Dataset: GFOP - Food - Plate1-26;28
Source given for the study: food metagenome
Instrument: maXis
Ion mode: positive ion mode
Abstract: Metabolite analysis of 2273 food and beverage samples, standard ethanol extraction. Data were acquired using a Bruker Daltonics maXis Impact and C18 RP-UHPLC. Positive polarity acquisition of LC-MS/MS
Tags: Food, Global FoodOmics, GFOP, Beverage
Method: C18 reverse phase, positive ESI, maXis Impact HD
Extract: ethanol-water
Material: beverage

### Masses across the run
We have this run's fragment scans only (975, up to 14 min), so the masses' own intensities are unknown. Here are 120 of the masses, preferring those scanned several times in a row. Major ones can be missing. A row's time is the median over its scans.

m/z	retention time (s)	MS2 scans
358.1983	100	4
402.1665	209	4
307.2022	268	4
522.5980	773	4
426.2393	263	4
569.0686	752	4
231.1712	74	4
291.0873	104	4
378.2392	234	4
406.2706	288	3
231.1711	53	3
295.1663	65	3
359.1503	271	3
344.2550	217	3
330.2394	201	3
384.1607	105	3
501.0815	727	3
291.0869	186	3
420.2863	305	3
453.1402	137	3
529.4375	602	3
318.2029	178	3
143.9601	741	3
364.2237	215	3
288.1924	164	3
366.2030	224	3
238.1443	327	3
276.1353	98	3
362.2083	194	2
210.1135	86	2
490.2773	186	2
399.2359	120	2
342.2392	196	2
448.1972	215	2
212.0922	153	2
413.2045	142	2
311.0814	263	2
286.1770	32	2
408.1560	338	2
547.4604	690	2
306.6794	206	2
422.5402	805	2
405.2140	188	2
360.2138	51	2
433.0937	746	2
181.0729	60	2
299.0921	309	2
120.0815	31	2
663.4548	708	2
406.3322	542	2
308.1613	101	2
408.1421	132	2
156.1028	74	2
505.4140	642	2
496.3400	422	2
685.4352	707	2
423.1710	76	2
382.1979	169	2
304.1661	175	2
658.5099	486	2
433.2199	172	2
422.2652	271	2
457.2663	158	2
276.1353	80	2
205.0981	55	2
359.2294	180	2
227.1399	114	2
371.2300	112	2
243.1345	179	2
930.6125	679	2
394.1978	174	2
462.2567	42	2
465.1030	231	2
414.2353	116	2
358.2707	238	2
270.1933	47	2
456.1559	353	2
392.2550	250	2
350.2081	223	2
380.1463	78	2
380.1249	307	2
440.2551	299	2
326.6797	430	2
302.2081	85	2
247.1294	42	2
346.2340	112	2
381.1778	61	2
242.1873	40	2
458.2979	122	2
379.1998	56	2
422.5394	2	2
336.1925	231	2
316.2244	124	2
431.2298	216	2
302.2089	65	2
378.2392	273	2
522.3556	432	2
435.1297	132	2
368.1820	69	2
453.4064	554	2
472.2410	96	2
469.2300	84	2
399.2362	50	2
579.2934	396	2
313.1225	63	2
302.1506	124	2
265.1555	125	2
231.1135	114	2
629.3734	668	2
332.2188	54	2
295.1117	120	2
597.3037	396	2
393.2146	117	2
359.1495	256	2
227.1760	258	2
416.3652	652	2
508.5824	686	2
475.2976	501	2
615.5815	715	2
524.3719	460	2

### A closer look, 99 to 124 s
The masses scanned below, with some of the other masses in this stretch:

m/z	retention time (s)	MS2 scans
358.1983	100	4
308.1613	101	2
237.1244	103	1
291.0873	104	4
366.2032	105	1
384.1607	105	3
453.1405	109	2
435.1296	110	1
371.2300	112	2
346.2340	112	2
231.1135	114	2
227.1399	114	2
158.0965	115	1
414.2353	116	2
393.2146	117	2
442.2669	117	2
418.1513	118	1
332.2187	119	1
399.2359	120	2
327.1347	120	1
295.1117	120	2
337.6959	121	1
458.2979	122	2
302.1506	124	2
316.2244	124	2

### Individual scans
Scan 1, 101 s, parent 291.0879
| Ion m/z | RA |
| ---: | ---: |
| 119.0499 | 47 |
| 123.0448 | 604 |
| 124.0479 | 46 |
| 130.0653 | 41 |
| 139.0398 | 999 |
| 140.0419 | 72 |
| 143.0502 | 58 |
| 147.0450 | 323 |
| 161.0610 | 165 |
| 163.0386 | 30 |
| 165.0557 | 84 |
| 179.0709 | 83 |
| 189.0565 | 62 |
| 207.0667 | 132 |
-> Level 2: epicatechin | C15H14O6 | [M+H]+ | Oc1cc(O)c2c(c1)OC(c1ccc(O)c(O)c1)C(O)C2 Ambiguous: 3`,4,4`,5,7-Pentahydroxyflavan (Oc1cc(O)c2c(c1)OC(c1ccc(O)c(O)c1)CC2O) fits too. (Flavonoids).
Assigned peaks:
207.0667 = C11H11O4+ (loss of C4H4O2)
189.0565 = C11H9O3+
179.0709 = C10H11O3+
165.0557 = C9H9O3+
161.0610 = C10H9O2+
147.0450 = C9H7O2+
143.0502 = C10H7O+
139.0398 = C7H7O3+
123.0448 = C7H7O2+
119.0499 = C8H7O+

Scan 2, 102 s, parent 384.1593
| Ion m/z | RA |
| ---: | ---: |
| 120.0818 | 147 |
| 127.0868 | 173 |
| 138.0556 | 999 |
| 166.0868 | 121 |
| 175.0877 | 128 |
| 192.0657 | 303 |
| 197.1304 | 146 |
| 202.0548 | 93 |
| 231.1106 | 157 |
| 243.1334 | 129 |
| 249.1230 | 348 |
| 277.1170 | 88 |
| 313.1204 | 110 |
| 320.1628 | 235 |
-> No annotation.

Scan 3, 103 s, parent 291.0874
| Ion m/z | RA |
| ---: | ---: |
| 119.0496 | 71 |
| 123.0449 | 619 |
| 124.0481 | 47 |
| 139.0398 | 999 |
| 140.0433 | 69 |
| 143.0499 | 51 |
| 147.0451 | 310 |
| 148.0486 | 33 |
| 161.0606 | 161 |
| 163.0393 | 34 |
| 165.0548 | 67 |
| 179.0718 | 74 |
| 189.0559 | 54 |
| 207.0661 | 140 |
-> C15H14O6, seen as [M+H]+. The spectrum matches epicatechin, c1(O)cc(O)c2c(c1)OC(c1ccc(O)c(O)c1)C(O)C2 (MSI level 2). Ambiguous: 3`,4,4`,5,7-Pentahydroxyflavan (Oc1cc(O)c2c(c1)OC(c1ccc(O)c(O)c1)CC2O) fits too. Belongs to Phenylpropanoids and polyketides / Flavonoids.
Assigned peaks:
207.0661 = C11H11O4+ (loss of C4H4O2)
189.0559 = C11H9O3+
179.0718 = C10H11O3+
165.0548 = C9H9O3+
163.0393 = C9H7O3+
161.0606 = C10H9O2+
147.0451 = C9H7O2+
143.0499 = C10H7O+
139.0398 = C7H7O3+
123.0449 = C7H7O2+
119.0496 = C8H7O+

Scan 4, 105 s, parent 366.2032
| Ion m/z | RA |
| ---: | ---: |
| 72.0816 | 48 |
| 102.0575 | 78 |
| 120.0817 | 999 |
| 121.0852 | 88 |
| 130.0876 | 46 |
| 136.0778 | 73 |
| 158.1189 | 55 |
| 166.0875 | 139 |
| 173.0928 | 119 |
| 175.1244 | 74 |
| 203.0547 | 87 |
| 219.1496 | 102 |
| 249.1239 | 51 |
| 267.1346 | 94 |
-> [M+H]+ of C18H27N3O5; a weak lead is Val-Phe-Thr, CC(C)C(N)C(=O)NC(Cc1ccccc1)C(=O)NC(C(=O)O)C(C)O or something close to it.
Assigned peaks:
267.1346 = C13H19N2O4+ (loss of C5H9NO)
249.1239 = C13H17N2O3+
219.1496 = C13H19N2O+
175.1244 = C11H15N2+
173.0928 = C7H13N2O3+
166.0875 = C9H12NO2+
158.1189 = C8H16NO2+
130.0876 = C6H12NO2+
72.0816 = C4H10N+
Ranked candidates for C18H27N3O5 [M+H]+:
Val-Phe-Thr, CC(C)C(N)C(=O)NC(Cc1ccccc1)C(=O)NC(C(=O)O)C(C)O (0.16)
other (0.84)

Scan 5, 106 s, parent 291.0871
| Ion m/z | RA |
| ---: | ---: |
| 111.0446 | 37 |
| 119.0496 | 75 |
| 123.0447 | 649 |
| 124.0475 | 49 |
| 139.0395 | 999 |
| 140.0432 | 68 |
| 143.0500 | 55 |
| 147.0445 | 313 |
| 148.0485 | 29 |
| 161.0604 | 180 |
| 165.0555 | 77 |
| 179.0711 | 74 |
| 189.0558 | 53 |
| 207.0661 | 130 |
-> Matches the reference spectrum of epicatechin. Formula C15H14O6, ion [M+H]+, structure Oc1cc(O)c2c(c1)OC(c1ccc(O)c(O)c1)C(O)C2. The spectrum does not separate it from 3`,4,4`,5,7-Pentahydroxyflavan (Oc1cc(O)c2c(c1)OC(c1ccc(O)c(O)c1)CC2O). Class: Flavonoids.
Assigned peaks:
207.0661 = C11H11O4+ (loss of C4H4O2)
189.0558 = C11H9O3+
179.0711 = C10H11O3+
165.0555 = C9H9O3+
161.0604 = C10H9O2+
147.0445 = C9H7O2+
143.0500 = C10H7O+
139.0395 = C7H7O3+
123.0447 = C7H7O2+
119.0496 = C8H7O+
111.0446 = C6H7O2+

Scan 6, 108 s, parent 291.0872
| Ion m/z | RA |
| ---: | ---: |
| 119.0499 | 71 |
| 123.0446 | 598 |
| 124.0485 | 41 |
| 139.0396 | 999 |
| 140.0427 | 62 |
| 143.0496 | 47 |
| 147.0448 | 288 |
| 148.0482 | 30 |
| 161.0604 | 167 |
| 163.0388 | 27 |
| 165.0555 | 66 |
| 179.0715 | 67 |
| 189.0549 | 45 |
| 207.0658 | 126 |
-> [M+H]+, C15H14O6, Oc1cc(O)c2c(c1)OC(c1ccc(O)c(O)c1)C(O)C2, epicatechin [level 2] Alternative with the same formula: 3`,4,4`,5,7-Pentahydroxyflavan (Oc1cc(O)c2c(c1)OC(c1ccc(O)c(O)c1)CC2O). Class: Phenylpropanoids and polyketides > Flavonoids.
Assigned peaks:
207.0658 = C11H11O4+ (loss of C4H4O2)
189.0549 = C11H9O3+
179.0715 = C10H11O3+
165.0555 = C9H9O3+
163.0388 = C9H7O3+
161.0604 = C10H9O2+
147.0448 = C9H7O2+
143.0496 = C10H7O+
139.0396 = C7H7O3+
123.0446 = C7H7O2+
119.0499 = C8H7O+

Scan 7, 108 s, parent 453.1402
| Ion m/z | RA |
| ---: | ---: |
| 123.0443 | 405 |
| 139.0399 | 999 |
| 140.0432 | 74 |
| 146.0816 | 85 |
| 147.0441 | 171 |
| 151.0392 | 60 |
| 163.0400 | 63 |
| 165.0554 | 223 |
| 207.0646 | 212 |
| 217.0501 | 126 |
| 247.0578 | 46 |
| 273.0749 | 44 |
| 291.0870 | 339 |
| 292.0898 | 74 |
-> Likely formula C21H24O11 ([M+H]+, ion C21H25O11+). Class: Flavonoids.
Assigned peaks:
291.0870 = C15H15O6+
217.0501 = C12H9O4+
165.0554 = C9H9O3+
163.0400 = C9H7O3+
151.0392 = C8H7O3+
147.0441 = C9H7O2+
139.0399 = C7H7O3+
123.0443 = C7H7O2+
Ranked candidates for C21H24O11 [M+H]+:
Catechin 7-O-glucopyranoside, OCC1OC(Oc2cc(O)c3c(c2)OC(c2ccc(O)c(O)c2)C(O)C3)C(O)C(O)C1O (0.50)
Catechin-5-O-glucoside, OCC1OC(Oc2cc(O)cc3c2CC(O)C(c2ccc(O)c(O)c2)O3)C(O)C(O)C1O (0.17)
Catechin 4'-O-glucopyranoside, OCC1OC(Oc2ccc(C3Oc4cc(O)cc(O)c4CC3O)cc2O)C(O)C(O)C1O (0.07)
Catechin 3'-glucoside, OCC1OC(Oc2cc(C3Oc4cc(O)cc(O)c4CC3O)ccc2O)C(O)C(O)C1O (0.05)
other (0.21)

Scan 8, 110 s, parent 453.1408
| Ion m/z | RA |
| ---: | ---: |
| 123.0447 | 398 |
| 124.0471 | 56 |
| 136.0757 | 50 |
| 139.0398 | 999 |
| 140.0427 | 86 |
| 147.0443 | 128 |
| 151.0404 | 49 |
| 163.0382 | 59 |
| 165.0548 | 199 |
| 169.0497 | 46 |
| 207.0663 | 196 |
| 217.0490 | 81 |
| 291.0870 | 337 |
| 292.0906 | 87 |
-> Likely formula C21H24O11 ([M+H]+, ion C21H25O11+). Class: Flavonoids.
Assigned peaks:
291.0870 = C15H15O6+
207.0663 = C11H11O4+
169.0497 = C8H9O4+
165.0548 = C9H9O3+
151.0404 = C8H7O3+
147.0443 = C9H7O2+
139.0398 = C7H7O3+
123.0447 = C7H7O2+
Ranked candidates for C21H24O11 [M+H]+:
Catechin 7-O-glucopyranoside, OCC1OC(Oc2cc(O)c3c(c2)OC(c2ccc(O)c(O)c2)C(O)C3)C(O)C(O)C1O (0.50)
Catechin-5-O-glucoside, OCC1OC(Oc2cc(O)cc3c2CC(O)C(c2ccc(O)c(O)c2)O3)C(O)C(O)C1O (0.17)
Catechin 4'-O-glucopyranoside, OCC1OC(Oc2ccc(C3Oc4cc(O)cc(O)c4CC3O)cc2O)C(O)C(O)C1O (0.07)
Catechin 3'-glucoside, OCC1OC(Oc2cc(C3Oc4cc(O)cc(O)c4CC3O)ccc2O)C(O)C(O)C1O (0.05)
other (0.21)

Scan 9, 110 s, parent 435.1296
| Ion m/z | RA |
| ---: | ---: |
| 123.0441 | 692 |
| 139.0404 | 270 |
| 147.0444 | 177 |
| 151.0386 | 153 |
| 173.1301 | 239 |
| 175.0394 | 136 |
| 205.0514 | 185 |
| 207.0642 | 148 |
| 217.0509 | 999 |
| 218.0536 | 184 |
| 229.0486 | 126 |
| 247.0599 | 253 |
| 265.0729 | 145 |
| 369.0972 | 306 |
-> Appears at about the same time as scan 7, and together they fit one molecule, C21H24O11, as [M+H]+ there and [M+H-H2O]+ here. That would make the ion C21H23O10+.
Assigned peaks:
369.0972 = C20H17O7+
265.0729 = C13H13O6+
247.0599 = C13H11O5+
217.0509 = C12H9O4+
205.0514 = C11H9O4+
175.0394 = C10H7O3+
147.0444 = C9H7O2+
139.0404 = C7H7O3+
123.0441 = C7H7O2+

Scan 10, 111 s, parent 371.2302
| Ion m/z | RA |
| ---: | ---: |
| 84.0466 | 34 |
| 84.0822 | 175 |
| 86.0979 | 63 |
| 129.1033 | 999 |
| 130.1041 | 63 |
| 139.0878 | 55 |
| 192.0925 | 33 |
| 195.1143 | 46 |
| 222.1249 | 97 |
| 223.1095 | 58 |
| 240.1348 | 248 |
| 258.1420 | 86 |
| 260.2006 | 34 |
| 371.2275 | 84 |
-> Composition C17H31N4O5+; not identified further.
Assigned peaks:
371.2275 = C17H31N4O5+ precursor
240.1348 = C11H18N3O3+
223.1095 = C11H15N2O3+
222.1249 = C11H16N3O2+
195.1143 = C10H15N2O2+
139.0878 = C7H11N2O+
129.1033 = C6H13N2O+
84.0822 = C5H10N+
Ranked candidates:
Glu-Lys-Leu, CC(C)CC(NC(=O)C(CCCCN)NC(=O)C(N)CCC(=O)O)C(=O)O as [M+H-H2O]+ (0.06)
CC(C)CC(NC(=O)C(CCCCN)NC(=O)C1CCC(=O)N1)C(=O)O as [M+H]+ (in silico) (0.04)
Glu-Lys-Ile, CCC(C)C(NC(=O)C(CCCCN)NC(=O)C(N)CCC(=O)O)C(=O)O as [M+H-H2O]+ (0.04)
other (0.86)

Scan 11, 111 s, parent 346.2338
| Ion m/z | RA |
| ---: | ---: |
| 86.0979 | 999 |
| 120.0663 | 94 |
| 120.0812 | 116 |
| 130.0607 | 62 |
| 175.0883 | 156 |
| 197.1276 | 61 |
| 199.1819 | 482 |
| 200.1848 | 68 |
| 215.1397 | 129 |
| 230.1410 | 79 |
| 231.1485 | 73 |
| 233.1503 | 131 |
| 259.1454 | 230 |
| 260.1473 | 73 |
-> Likely formula C16H31N3O5 ([M+H]+, ion C16H32N3O5+).

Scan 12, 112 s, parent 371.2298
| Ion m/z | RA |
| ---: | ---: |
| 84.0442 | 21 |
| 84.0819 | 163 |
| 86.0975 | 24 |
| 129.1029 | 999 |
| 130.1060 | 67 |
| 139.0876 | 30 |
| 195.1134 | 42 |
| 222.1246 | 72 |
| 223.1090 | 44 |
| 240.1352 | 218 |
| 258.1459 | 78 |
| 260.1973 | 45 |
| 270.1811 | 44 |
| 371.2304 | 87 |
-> Composition C17H31N4O5+; not identified further.
Assigned peaks:
371.2304 = C17H31N4O5+ precursor
270.1811 = C13H24N3O3+
260.1973 = C12H26N3O3+
258.1459 = C11H20N3O4+
240.1352 = C11H18N3O3+
223.1090 = C11H15N2O3+
222.1246 = C11H16N3O2+
195.1134 = C10H15N2O2+
129.1029 = C6H13N2O+
84.0819 = C5H10N+
Ranked candidates:
Glu-Lys-Leu, CC(C)CC(NC(=O)C(CCCCN)NC(=O)C(N)CCC(=O)O)C(=O)O as [M+H-H2O]+ (0.06)
CC(C)CC(NC(=O)C(CCCCN)NC(=O)C1CCC(=O)N1)C(=O)O as [M+H]+ (in silico) (0.04)
Glu-Lys-Ile, CCC(C)C(NC(=O)C(CCCCN)NC(=O)C(N)CCC(=O)O)C(=O)O as [M+H-H2O]+ (0.04)
other (0.86)

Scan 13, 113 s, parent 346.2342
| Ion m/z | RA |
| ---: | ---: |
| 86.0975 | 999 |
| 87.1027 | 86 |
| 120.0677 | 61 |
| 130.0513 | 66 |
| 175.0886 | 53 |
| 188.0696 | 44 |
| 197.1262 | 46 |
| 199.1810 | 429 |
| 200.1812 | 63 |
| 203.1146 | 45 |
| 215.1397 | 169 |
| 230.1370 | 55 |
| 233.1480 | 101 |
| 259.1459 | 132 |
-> Likely formula C16H31N3O5 ([M+H]+, ion C16H32N3O5+). Class: Polypeptides.
Assigned peaks:
215.1397 = C10H19N2O3+
199.1810 = C11H23N2O+
130.0513 = C5H8NO3+
86.0975 = C5H12N+

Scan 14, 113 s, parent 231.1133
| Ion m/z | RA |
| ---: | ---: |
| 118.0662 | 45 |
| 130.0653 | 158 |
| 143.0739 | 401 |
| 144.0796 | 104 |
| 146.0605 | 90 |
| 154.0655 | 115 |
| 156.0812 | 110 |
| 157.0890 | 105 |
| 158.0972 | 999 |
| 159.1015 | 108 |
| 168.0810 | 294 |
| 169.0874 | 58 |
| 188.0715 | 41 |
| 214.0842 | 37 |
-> C13H14N2O2, seen as [M+H]+. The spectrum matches Tetrahydroharman-3-carboxylic acid, OC(=O)C1Cc2c([nH]c3ccccc23)C(C)N1 (MSI level 2). Class: Alkaloids and derivatives / Harmala alkaloids.
Assigned peaks:
188.0715 = C11H10NO2+ (loss of C2H5N)
168.0810 = C12H10N+ (loss of CH5NO2)
158.0972 = C11H12N+ (loss of C2H3NO2)
157.0890 = C11H11N+•
156.0812 = C11H10N+ (loss of C2H5NO2)
154.0655 = C11H8N+ (loss of C2H7NO2)
146.0605 = C9H8NO+ (loss of C4H7NO)
143.0739 = C10H9N+•
130.0653 = C9H8N+ indolylmethyl (quinolinium)
118.0662 = C8H8N+

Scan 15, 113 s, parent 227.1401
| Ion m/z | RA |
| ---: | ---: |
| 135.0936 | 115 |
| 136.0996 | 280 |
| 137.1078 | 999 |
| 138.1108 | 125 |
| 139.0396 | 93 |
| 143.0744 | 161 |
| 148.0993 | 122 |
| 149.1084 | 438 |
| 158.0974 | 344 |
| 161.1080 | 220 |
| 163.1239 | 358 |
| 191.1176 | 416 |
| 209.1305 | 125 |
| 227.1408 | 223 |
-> Likely formula C11H18N2O3 ([M+H]+, ion C11H19N2O3+). Class: Diazines.
Assigned peaks:
227.1408 = C11H19N2O3+ precursor
209.1305 = C11H17N2O2+ (loss of H2O)
191.1176 = C11H15N2O+ (loss of 2 H2O)
163.1239 = C10H15N2+ (loss of CH2O2 + H2O)
161.1080 = C10H13N2+
149.1084 = C9H13N2+ (loss of C2H6O3)
148.0993 = C9H12N2+•
143.0744 = C10H9N+•
139.0396 = C7H7O3+ (loss of C4H12N2)
137.1078 = C8H13N2+ (loss of C3H6O3)
136.0996 = C8H12N2+•

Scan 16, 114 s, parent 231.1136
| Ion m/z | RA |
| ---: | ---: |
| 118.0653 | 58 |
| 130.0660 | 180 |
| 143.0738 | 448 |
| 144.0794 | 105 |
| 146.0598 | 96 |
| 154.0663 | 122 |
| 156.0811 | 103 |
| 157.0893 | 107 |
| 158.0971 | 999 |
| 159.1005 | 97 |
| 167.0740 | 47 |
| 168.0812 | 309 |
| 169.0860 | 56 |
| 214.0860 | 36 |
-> Putatively Tetrahydroharman-3-carboxylic acid (C13H14N2O2, [M+H]+): CC1NC(C(=O)O)Cc2c1[nH]c1ccccc21. Belongs to Alkaloids and derivatives / Harmala alkaloids.
Assigned peaks:
214.0860 = C13H12NO2+ (loss of NH3)
168.0812 = C12H10N+ (loss of CH5NO2)
158.0971 = C11H12N+ (loss of C2H3NO2)
157.0893 = C11H11N+•
156.0811 = C11H10N+ (loss of C2H5NO2)
154.0663 = C11H8N+ (loss of C2H7NO2)
146.0598 = C9H8NO+ (loss of C4H7NO)
143.0738 = C10H9N+•
130.0660 = C9H8N+ indolylmethyl (quinolinium)
118.0653 = C8H8N+

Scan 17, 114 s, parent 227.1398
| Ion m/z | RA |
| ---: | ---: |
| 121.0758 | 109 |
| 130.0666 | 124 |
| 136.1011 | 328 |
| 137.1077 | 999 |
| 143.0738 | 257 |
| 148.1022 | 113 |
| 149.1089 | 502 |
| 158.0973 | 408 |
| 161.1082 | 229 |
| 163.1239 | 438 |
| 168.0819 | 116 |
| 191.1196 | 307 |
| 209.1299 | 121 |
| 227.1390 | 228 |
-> Likely formula C11H18N2O3 ([M+H]+, ion C11H19N2O3+). Class: Diazines.
Assigned peaks:
227.1390 = C11H19N2O3+ precursor
209.1299 = C11H17N2O2+ (loss of H2O)
191.1196 = C11H15N2O+ (loss of 2 H2O)
163.1239 = C10H15N2+ (loss of CH2O2 + H2O)
161.1082 = C10H13N2+
149.1089 = C9H13N2+ (loss of C2H6O3)
143.0738 = C10H9N+•
137.1077 = C8H13N2+ (loss of C3H6O3)
136.1011 = C8H12N2+•
130.0666 = C9H8N+
121.0758 = C7H9N2+

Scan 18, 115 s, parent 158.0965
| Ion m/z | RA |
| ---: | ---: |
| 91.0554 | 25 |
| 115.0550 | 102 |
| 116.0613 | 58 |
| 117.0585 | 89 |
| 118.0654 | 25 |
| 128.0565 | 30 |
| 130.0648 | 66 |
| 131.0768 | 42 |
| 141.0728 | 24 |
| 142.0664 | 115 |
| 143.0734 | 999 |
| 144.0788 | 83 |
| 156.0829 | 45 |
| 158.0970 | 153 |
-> Composition C11H12N+; not identified further. May be an in-source fragment.
Assigned peaks:
158.0970 = C11H12N+ precursor
143.0734 = C10H9N+•
142.0664 = C10H8N+ (loss of CH4)
130.0648 = C9H8N+ (loss of C2H4)
115.0550 = C9H7+ (loss of C2H5N)

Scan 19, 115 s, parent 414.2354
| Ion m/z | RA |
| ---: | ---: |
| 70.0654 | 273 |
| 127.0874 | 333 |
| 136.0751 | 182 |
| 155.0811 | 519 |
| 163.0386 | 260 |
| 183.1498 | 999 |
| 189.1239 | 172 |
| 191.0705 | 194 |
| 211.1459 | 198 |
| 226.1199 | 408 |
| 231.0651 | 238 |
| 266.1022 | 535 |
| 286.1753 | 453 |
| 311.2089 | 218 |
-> Likely formula C18H31N5O6 ([M+H]+, ion C18H32N5O6+). Class: Polypeptides.
Assigned peaks:
311.2089 = C15H27N4O3+
286.1753 = C8H24N5O6+
226.1199 = C10H16N3O3+
211.1459 = C11H19N2O2+
191.0705 = C11H11O3+
189.1239 = C8H17N2O3+
183.1498 = C10H19N2O+
163.0386 = C7H5N3O2+•
155.0811 = C5H9N5O+•
136.0751 = C6H8N4+•
127.0874 = C6H11N2O+
70.0654 = C4H8N+

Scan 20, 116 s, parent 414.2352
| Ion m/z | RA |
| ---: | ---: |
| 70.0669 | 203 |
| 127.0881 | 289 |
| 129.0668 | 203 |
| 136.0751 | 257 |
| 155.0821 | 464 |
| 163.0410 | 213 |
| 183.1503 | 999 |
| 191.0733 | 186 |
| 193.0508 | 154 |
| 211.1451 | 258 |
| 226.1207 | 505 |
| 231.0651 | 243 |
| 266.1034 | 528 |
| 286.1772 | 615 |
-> Likely formula C18H31N5O6 ([M+H]+, ion C18H32N5O6+). Class: Polypeptides.
Assigned peaks:
286.1772 = C13H24N3O4+
266.1034 = C13H16NO5+
226.1207 = C10H16N3O3+
211.1451 = C11H19N2O2+
191.0733 = C14H9N+•
183.1503 = C10H19N2O+
155.0821 = C7H11N2O2+
136.0751 = C6H8N4+•
129.0668 = C5H9N2O2+
127.0881 = C6H11N2O+

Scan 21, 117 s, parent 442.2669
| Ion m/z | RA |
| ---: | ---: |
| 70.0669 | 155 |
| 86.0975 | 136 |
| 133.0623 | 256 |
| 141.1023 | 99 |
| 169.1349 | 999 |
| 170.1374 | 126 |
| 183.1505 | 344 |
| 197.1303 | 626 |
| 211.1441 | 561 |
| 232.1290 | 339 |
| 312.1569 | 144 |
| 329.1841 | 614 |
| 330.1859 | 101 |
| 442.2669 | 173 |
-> Likely formula C20H35N5O6 ([M+H]+, ion C20H36N5O6+). Class: Polypeptides.
Assigned peaks:
442.2669 = C20H36N5O6+ precursor
329.1841 = C14H25N4O5+
312.1569 = C14H22N3O5+
232.1290 = C9H18N3O4+
211.1441 = C11H19N2O2+
197.1303 = C10H17N2O2+
183.1505 = C10H19N2O+
169.1349 = C9H17N2O+
141.1023 = C7H13N2O+
133.0623 = C4H9N2O3+
86.0975 = C5H12N+
Ranked candidates for C20H35N5O6 [M+H]+:
CCC(C)C(N)C(=O)N1CCCC1C(=O)NC(C(=O)NC(CC(N)=O)C(=O)O)C(C)C (in silico) (0.06)
CC(C)CC(N)C(=O)N1CCCC1C(=O)NC(C(=O)NC(CC(N)=O)C(=O)O)C(C)C (in silico) (0.06)
other (0.88)

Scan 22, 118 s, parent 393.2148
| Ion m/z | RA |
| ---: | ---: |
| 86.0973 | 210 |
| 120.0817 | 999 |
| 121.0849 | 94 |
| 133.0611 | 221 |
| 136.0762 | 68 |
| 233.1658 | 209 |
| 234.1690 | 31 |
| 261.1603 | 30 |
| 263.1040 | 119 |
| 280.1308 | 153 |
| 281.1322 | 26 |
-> [M+H]+ of C19H28N4O5; a weak lead is Leu-Phe-Asn, CC(C)CC(N)C(=O)NC(Cc1ccccc1)C(=O)NC(CC(N)=O)C(=O)O or something close to it. Class: Polypeptides.
Assigned peaks:
280.1308 = C13H18N3O4+
263.1040 = C13H15N2O4+
233.1658 = C14H21N2O+
136.0762 = C8H10NO+
133.0611 = C4H9N2O3+
86.0973 = C5H12N+
Ranked candidates for C19H28N4O5 [M+H]+:
Leu-Phe-Asn, CC(C)CC(N)C(=O)NC(Cc1ccccc1)C(=O)NC(CC(N)=O)C(=O)O (0.08)
Ile-Phe-Asn, CCC(C)C(N)C(=O)NC(Cc1ccccc1)C(=O)NC(CC(N)=O)C(=O)O (0.04)
other (0.88)

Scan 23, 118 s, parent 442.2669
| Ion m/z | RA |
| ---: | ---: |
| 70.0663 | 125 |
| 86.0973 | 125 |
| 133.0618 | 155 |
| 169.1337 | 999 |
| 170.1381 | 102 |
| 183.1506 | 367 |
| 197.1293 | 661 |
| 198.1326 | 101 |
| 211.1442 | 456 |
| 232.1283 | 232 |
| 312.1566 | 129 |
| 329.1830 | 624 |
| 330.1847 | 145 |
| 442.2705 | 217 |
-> Likely formula C20H35N5O6 ([M+H]+, ion C20H36N5O6+). Class: Polypeptides.
Assigned peaks:
442.2705 = C20H36N5O6+ precursor
329.1830 = C14H25N4O5+
312.1566 = C14H22N3O5+
211.1442 = C11H19N2O2+
197.1293 = C10H17N2O2+
183.1506 = C10H19N2O+
169.1337 = C9H17N2O+
133.0618 = C4H9N2O3+
86.0973 = C5H12N+
70.0663 = C4H8N+
Ranked candidates for C20H35N5O6 [M+H]+:
CCC(C)C(N)C(=O)N1CCCC1C(=O)NC(C(=O)NC(CC(N)=O)C(=O)O)C(C)C (in silico) (0.06)
CC(C)CC(N)C(=O)N1CCCC1C(=O)NC(C(=O)NC(CC(N)=O)C(=O)O)C(C)C (in silico) (0.06)
other (0.88)

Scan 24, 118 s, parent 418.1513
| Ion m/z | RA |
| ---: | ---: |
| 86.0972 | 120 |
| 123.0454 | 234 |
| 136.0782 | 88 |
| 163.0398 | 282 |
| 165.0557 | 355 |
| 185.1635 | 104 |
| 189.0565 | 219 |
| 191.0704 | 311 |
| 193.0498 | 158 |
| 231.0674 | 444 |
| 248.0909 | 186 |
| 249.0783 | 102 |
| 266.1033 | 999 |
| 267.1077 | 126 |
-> Likely formula C21H23NO8 ([M+H]+, ion C21H24NO8+). Class: Flavonoids.
Assigned peaks:
266.1033 = C13H16NO5+
249.0783 = C13H13O5+
231.0674 = C13H11O4+
193.0498 = C10H9O4+
191.0704 = C11H11O3+
189.0565 = C11H9O3+
165.0557 = C9H9O3+
163.0398 = C9H7O3+
123.0454 = C7H7O2+
86.0972 = C5H12N+

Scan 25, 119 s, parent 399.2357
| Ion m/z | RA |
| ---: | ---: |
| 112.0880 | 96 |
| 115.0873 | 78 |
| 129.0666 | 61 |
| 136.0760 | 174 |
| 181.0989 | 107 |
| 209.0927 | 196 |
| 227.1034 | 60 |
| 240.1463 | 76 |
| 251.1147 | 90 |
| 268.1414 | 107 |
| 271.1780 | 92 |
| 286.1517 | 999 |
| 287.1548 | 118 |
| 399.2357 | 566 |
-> Likely formula C17H30N6O5 ([M+H]+, ion C17H31N6O5+).
Assigned peaks:
399.2357 = C17H31N6O5+ precursor
286.1517 = C11H20N5O4+
271.1780 = C12H23N4O3+
268.1414 = C11H18N5O3+
251.1147 = C11H15N4O3+
240.1463 = C10H18N5O2+
227.1034 = C10H15N2O4+
209.0927 = C10H13N2O3+
181.0989 = C9H13N2O2+
136.0760 = C8H10NO+
129.0666 = C5H9N2O2+
115.0873 = C5H11N2O+
112.0880 = C5H10N3+

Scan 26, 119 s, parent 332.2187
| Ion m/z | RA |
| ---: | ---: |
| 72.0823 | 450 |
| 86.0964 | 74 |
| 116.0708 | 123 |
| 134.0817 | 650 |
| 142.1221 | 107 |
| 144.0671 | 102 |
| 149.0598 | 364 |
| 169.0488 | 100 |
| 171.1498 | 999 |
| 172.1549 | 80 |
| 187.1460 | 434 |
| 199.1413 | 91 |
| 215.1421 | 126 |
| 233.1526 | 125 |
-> Best ion formula, uncertain: C15H30N3O5+.
Assigned peaks:
233.1526 = C13H19N3O+•
215.1421 = C13H17N3+•
187.1460 = C9H19N2O2+
171.1498 = C9H19N2O+
169.0488 = C6H7N3O3+•
149.0598 = C9H9O2+
144.0671 = C6H10NO3+
134.0817 = C5H12NO3+
116.0708 = C5H10NO2+
86.0964 = C5H12N+

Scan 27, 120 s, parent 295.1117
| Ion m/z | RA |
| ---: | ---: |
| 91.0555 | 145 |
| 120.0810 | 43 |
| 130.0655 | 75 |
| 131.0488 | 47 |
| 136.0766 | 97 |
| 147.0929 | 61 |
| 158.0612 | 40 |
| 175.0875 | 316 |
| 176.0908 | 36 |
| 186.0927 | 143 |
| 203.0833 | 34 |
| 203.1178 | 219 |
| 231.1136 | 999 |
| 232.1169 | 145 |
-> Likely formula C14H18N2O3S ([M+H]+, ion C14H19N2O3S+). Class: Carboxylic acids and derivatives.
Assigned peaks:
231.1136 = C13H15N2O2+ (loss of CH4OS)
203.1178 = C12H15N2O+ (loss of C2H4O2S)
186.0927 = C12H12NO+
175.0875 = C10H11N2O+
147.0929 = C9H11N2+
136.0766 = C8H10NO+
131.0488 = C9H7O+
130.0655 = C9H8N+
91.0555 = C7H7+

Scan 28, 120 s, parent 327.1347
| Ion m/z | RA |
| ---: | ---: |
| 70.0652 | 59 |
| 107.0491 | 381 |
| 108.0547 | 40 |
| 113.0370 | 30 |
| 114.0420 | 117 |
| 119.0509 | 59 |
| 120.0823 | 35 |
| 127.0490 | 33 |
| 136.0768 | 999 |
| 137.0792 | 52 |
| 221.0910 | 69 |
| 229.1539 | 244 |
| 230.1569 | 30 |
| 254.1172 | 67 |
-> Likely O=C1NC(Cc2ccc(O)cc2)C(=O)NC1Cc1ccc(O)cc1 or a close isomer (C18H18N2O4, [M+H]+). Class: Carboxylic acids and derivatives.
Assigned peaks:
254.1172 = C16H16NO2+ (loss of C2H3NO2)
136.0768 = C8H10NO+
107.0491 = C7H7O+
70.0652 = C4H8N+

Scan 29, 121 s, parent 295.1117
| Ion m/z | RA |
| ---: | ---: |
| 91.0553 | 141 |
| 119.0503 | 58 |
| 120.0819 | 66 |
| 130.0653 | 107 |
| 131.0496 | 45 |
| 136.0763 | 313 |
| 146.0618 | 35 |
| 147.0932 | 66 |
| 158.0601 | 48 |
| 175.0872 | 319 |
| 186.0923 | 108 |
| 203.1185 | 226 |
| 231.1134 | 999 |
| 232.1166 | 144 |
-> Likely formula C14H18N2O3S ([M+H]+, ion C14H19N2O3S+). Class: Carboxylic acids and derivatives.
Assigned peaks:
231.1134 = C13H15N2O2+ (loss of CH4OS)
203.1185 = C12H15N2O+ (loss of C2H4O2S)
186.0923 = C12H12NO+
175.0872 = C10H11N2O+
158.0601 = C10H8NO+
147.0932 = C9H11N2+
136.0763 = C8H10NO+
131.0496 = C9H7O+
130.0653 = C9H8N+
119.0503 = C8H7O+
91.0553 = C7H7+

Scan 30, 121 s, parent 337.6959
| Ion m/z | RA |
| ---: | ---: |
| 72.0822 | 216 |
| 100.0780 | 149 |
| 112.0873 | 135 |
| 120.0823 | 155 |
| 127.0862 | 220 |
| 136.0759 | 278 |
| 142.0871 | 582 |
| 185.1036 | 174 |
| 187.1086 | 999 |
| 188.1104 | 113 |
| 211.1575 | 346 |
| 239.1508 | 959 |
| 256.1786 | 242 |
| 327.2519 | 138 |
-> Low-mass fragments fit 112.0873 C5H10N3+.

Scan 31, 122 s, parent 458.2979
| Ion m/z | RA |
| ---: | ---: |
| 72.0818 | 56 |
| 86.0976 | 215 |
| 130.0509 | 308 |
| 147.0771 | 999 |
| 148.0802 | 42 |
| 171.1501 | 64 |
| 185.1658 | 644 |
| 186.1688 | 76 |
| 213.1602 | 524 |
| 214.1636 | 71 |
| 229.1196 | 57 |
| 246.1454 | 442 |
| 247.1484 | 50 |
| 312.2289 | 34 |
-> [M+H]+ of C21H39N5O6; a weak lead is CCC(C)C(NC(=O)C(NC(=O)C(N)C(C)C)C(C)C)C(=O)NC(CCC(N)=O)C(=O)O or something close to it.
Assigned peaks:
246.1454 = C10H20N3O4+
229.1196 = C10H17N2O4+
213.1602 = C11H21N2O2+
185.1658 = C10H21N2O+
171.1501 = C9H19N2O+
147.0771 = C5H11N2O3+
130.0509 = C5H8NO3+
86.0976 = C5H12N+
72.0818 = C4H10N+

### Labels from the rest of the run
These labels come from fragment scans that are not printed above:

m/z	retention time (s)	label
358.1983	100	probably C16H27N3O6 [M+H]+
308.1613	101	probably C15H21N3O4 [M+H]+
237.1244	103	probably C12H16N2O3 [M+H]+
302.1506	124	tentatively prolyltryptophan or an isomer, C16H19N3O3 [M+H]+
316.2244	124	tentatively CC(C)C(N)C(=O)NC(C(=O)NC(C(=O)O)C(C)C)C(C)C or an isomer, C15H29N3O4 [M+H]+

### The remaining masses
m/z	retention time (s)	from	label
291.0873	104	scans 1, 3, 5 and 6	putatively epicatechin or an isomer, C15H14O6 [M+H]+
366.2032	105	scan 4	tentatively Val-Phe-Thr or an isomer, C18H27N3O5 [M+H]+
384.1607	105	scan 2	no label
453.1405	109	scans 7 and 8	probably C21H24O11 [M+H]+
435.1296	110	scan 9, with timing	probably [M+H-H2O]+ of the molecule that gives 453.1405 (C21H24O11)
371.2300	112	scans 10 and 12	C17H31N4O5+
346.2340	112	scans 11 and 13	probably C16H31N3O5 [M+H]+
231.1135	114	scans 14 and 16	putatively Tetrahydroharman-3-carboxylic acid, C13H14N2O2 [M+H]+
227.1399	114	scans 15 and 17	probably C11H18N2O3 [M+H]+
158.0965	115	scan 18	C11H12N+
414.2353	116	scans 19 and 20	probably C18H31N5O6 [M+H]+
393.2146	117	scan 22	tentatively Leu-Phe-Asn or an isomer, C19H28N4O5 [M+H]+
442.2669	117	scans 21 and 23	probably C20H35N5O6 [M+H]+
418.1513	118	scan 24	probably C21H23NO8 [M+H]+
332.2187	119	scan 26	tentatively C15H30N3O5+
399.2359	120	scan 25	probably C17H30N6O5 [M+H]+
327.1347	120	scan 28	likely O=C1NC(Cc2ccc(O)cc2)C(=O)NC1Cc1ccc(O)cc1 or an isomer, C18H18N2O4 [M+H]+
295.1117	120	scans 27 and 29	probably C14H18N2O3S [M+H]+
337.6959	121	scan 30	no label
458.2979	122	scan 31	tentatively CCC(C)C(NC(=O)C(NC(=O)C(N)C(C)C)C(C)C)C(=O)NC(CCC(N)=O)C(=O)O or an isomer, C21H39N5O6 [M+H]+

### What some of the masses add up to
- At 109 s, 2 masses probably come from one molecule, C21H24O11: 453.1405 [M+H]+ and 435.1296 [M+H-H2O]+.